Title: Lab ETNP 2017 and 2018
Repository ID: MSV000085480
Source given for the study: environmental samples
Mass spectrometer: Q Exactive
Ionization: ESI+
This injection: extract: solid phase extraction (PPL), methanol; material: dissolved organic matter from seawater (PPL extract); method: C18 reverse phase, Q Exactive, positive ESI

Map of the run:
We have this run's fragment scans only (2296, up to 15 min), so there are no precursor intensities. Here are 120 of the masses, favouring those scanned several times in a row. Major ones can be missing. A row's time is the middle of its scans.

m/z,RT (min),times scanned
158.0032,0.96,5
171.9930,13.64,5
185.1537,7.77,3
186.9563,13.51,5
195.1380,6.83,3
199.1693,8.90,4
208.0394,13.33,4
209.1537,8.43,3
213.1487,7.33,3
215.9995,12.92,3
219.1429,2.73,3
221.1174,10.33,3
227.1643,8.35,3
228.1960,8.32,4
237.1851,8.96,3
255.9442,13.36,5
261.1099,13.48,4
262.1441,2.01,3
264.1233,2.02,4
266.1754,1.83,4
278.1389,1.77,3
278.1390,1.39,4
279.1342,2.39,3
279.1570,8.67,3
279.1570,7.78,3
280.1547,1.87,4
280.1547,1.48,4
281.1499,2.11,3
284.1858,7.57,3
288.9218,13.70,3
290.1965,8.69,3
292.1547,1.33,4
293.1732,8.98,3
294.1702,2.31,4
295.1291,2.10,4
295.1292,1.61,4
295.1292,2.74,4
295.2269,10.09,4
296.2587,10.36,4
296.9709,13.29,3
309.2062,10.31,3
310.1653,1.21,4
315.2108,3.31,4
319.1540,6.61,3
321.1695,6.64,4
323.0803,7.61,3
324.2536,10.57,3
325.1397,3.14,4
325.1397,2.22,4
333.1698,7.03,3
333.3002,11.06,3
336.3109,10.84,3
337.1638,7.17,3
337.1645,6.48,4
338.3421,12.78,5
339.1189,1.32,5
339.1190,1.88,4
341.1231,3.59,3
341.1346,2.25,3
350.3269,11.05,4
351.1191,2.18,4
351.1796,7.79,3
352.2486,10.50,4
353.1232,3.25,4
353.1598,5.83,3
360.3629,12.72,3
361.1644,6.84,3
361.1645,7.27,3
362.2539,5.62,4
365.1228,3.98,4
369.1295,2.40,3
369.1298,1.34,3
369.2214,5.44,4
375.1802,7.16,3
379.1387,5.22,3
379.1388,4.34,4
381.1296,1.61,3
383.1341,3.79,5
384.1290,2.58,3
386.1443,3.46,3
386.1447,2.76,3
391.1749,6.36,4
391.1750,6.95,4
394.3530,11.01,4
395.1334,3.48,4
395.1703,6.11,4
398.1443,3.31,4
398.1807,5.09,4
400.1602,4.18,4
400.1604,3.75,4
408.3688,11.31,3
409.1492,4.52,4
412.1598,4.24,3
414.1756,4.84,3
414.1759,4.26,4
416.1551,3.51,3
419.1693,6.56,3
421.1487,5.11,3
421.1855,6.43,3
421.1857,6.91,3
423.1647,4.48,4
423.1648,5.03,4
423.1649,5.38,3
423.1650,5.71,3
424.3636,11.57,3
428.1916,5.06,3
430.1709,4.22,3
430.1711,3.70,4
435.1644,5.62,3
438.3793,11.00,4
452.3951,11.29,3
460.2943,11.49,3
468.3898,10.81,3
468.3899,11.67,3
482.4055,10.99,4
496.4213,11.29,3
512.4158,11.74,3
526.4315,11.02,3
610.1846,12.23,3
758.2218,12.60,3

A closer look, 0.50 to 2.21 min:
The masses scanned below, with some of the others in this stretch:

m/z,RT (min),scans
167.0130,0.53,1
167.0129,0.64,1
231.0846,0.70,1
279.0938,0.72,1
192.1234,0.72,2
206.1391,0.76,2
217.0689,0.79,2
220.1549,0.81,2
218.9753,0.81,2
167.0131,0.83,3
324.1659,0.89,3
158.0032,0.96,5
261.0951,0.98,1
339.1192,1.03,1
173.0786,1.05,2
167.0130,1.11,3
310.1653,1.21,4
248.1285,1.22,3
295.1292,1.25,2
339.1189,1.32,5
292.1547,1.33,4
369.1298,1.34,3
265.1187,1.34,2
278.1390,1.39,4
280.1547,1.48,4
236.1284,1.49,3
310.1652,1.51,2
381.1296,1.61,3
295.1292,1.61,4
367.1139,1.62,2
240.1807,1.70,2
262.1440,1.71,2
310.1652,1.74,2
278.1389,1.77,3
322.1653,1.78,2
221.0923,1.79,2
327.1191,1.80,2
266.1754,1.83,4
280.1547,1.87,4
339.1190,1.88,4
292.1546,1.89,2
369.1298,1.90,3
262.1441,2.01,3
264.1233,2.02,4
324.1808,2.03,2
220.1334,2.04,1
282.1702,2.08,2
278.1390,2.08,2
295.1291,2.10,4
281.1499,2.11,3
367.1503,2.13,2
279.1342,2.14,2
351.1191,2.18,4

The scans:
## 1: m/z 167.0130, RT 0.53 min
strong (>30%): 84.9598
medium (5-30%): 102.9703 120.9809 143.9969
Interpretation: Likely inorganic or metal-containing ion.

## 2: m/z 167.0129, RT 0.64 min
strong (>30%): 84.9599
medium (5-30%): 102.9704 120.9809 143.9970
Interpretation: Likely inorganic or metal-containing ion.

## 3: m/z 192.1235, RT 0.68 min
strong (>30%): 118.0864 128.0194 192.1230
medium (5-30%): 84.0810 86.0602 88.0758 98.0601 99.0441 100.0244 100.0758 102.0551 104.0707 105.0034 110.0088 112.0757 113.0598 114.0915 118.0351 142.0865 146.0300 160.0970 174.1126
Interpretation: Losses from the precursor: H2O to 174.1126, CH4O to 160.0970. C8H18NO4+; most likely C8H17NO4 as [M+H]+. No structure assigned.

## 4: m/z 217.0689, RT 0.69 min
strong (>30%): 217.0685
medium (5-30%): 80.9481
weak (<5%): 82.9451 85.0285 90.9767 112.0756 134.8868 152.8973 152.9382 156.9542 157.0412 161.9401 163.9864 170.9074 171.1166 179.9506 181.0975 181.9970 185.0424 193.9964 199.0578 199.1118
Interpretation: Likely inorganic or metal-containing ion.

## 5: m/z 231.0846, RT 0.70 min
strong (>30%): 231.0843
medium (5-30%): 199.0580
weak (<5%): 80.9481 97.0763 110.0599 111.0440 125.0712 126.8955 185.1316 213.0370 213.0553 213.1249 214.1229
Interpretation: Losses from the precursor: CH4O to 199.0580. C8H16NaO6+; most likely C8H16O6 as [M+Na]+. No structure assigned. A better scan would help confirm this.

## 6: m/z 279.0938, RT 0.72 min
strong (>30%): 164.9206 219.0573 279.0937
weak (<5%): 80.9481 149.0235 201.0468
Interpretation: Ion formula C18H16OP+; adduct and structure open.

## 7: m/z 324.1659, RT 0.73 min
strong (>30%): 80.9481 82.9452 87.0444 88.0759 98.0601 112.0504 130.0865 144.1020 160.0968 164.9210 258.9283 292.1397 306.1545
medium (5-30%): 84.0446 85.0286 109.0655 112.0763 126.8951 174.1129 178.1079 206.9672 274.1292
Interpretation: Losses from the precursor: H2O to 306.1545, CH4O to 292.1397, C6H10O4 to 178.1079, C6H12O6 to 144.1020. C13H26NO8+; most likely C13H25NO8 as [M+H]+. No structure assigned. A better scan would help confirm this.

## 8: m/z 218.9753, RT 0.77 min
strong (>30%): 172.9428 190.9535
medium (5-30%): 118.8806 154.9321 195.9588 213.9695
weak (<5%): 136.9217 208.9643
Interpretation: Likely inorganic or metal-containing ion.

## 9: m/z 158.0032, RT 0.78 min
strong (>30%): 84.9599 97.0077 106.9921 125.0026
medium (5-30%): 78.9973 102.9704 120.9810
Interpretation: Likely calcium adduct ion: CaC6H4N3+.

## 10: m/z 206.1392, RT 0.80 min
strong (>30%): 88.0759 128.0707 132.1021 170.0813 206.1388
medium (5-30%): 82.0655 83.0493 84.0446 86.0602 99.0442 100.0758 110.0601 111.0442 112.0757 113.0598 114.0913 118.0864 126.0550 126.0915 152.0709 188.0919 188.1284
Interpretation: Losses from the precursor: H2O to 188.1284. C9H20NO4+; most likely C9H19NO4 as [M+H]+. No structure assigned.

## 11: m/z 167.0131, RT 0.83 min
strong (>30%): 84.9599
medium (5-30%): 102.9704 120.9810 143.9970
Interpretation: Likely inorganic or metal-containing ion.

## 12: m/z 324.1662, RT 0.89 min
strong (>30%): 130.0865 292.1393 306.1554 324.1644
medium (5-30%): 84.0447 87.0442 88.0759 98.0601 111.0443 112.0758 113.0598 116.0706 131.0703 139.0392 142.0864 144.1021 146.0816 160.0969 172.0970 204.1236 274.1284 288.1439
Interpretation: Losses from the precursor: H2O to 306.1554, CH4O to 292.1393, C6H12O6 to 144.1021. C13H26NO8+; most likely C13H25NO8 as [M+H]+. No structure assigned. A better scan would help confirm this.

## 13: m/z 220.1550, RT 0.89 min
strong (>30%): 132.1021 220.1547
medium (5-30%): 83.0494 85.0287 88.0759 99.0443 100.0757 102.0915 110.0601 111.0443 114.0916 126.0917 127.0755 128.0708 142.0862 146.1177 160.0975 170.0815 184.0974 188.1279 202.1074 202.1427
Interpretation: Losses from the precursor: CH4O to 188.1279. C10H22NO4+; most likely C10H21NO4 as [M+H]+. No structure assigned.

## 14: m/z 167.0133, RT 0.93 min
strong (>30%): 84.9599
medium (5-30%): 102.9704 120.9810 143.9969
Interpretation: Likely inorganic or metal-containing ion.

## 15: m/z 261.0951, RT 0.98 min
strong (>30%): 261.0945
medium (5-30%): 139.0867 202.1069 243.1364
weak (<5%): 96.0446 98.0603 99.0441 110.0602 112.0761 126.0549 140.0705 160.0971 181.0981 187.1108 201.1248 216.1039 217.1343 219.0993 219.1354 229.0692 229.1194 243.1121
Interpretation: Losses from the precursor: CH4O to 229.0692. Ion formula probably C9H18NaO7+. A better scan would help confirm this.

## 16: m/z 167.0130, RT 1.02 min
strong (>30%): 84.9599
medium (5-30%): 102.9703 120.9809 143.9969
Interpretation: Likely inorganic or metal-containing ion.

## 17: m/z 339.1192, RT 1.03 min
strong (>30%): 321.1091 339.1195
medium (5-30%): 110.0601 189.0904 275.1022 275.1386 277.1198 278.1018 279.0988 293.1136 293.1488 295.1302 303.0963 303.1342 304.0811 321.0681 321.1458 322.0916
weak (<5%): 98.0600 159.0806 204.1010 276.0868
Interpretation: Losses from the precursor: H2O to 321.1091, CO2 to 295.1302, CH2O2 to 293.1136, CH2O2 + H2O to 275.1022. C15H19N2O7+; most likely C15H18N2O7 as [M+H]+. No structure assigned.

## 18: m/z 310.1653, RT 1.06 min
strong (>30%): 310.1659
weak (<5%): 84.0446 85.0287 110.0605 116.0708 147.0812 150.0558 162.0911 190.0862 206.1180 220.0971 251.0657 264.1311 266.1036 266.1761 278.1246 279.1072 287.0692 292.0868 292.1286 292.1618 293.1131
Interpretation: Losses from the precursor: CO2 to 266.1761. Ion formula C16H24NO5+; adduct and structure open. Another ion of the same compound would help confirm this.

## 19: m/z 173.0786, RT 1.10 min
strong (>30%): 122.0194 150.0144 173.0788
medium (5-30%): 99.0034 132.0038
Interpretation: Ion formula probably C6H14NaO4+. A better scan would help confirm this. Much of the strong signal is not assigned to this ion.

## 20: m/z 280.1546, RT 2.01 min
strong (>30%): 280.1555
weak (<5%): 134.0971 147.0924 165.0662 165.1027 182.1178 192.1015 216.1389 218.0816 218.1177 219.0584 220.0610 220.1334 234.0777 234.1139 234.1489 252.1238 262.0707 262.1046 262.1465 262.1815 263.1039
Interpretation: Losses from the precursor: CH2O2 to 234.1489, C2H6O to 234.1139, CH2O2 + H2O to 216.1389, C6H10O4 to 134.0971. Ion formula probably C15H22NO4+.

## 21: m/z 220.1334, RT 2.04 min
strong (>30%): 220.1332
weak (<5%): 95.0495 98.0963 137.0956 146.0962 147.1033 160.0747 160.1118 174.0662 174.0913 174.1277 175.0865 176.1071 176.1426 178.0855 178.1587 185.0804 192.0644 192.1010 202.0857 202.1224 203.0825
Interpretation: Losses from the precursor: H2O to 202.1224, C3H6 to 178.0855, CH2O2 to 174.1277, C2H6O to 174.0913. C13H18NO2+; most likely C13H17NO2 as [M+H]+. No structure assigned. A better scan would help confirm this.

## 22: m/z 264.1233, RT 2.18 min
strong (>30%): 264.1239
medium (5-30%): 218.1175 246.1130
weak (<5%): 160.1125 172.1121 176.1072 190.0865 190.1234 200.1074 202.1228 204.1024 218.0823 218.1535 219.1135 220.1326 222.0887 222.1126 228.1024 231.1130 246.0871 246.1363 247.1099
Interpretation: Losses from the precursor: H2O to 246.1130, CO2 to 220.1326, CH2O2 to 218.1175, C2H4O2 to 204.1024. C14H18NO4+; most likely C14H17NO4 as [M+H]+. No structure assigned.

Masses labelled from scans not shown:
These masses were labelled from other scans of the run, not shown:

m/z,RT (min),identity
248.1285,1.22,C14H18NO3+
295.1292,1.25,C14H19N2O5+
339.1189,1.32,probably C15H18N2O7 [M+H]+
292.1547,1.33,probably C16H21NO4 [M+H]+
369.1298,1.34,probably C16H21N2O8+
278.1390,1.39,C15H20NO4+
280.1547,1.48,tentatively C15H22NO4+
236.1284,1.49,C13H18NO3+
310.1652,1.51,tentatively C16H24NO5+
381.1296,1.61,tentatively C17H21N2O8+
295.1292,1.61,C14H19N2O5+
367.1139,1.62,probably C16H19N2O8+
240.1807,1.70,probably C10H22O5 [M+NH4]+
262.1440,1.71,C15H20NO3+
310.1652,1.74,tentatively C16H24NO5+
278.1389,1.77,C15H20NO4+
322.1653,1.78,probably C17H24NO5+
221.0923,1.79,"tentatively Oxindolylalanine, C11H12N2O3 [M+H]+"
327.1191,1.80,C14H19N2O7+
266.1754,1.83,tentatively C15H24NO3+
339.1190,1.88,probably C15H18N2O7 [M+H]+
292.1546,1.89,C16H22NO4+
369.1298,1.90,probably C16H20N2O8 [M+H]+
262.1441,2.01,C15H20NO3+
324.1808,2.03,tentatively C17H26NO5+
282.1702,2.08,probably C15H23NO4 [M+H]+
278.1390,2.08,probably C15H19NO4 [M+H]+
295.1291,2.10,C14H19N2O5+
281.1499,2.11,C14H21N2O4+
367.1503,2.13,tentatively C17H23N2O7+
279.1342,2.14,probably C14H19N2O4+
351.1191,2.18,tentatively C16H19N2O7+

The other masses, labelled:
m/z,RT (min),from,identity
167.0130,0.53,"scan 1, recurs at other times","probably an inorganic or metal-containing ion (perhaps background, or a peak's tail)"
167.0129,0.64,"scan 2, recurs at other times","probably an inorganic or metal-containing ion (perhaps background, or a peak's tail)"
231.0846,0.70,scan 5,probably C8H16O6 [M+Na]+
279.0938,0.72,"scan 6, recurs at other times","probably C18H16OP+ (perhaps background, or a peak's tail)"
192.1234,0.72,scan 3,probably C8H17NO4 [M+H]+
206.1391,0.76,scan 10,probably C9H19NO4 [M+H]+
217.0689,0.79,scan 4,probably an inorganic or metal-containing ion
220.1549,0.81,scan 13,probably C10H21NO4 [M+H]+
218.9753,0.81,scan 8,probably an inorganic or metal-containing ion
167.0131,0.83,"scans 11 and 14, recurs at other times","probably an inorganic or metal-containing ion (perhaps background, or a peak's tail)"
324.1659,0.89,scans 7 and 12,probably C13H25NO8 [M+H]+
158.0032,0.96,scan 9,probably a calcium adduct ion
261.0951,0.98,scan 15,tentatively C9H18NaO7+
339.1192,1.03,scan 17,probably C15H18N2O7 [M+H]+
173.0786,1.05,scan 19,tentatively C6H14NaO4+ (the spectrum may be mixed)
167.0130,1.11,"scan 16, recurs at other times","probably an inorganic or metal-containing ion (perhaps background, or a peak's tail)"
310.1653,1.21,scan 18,probably C16H24NO5+
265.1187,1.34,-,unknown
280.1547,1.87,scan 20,tentatively C15H22NO4+
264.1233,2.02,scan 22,probably C14H17NO4 [M+H]+
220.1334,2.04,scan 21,probably C13H17NO2 [M+H]+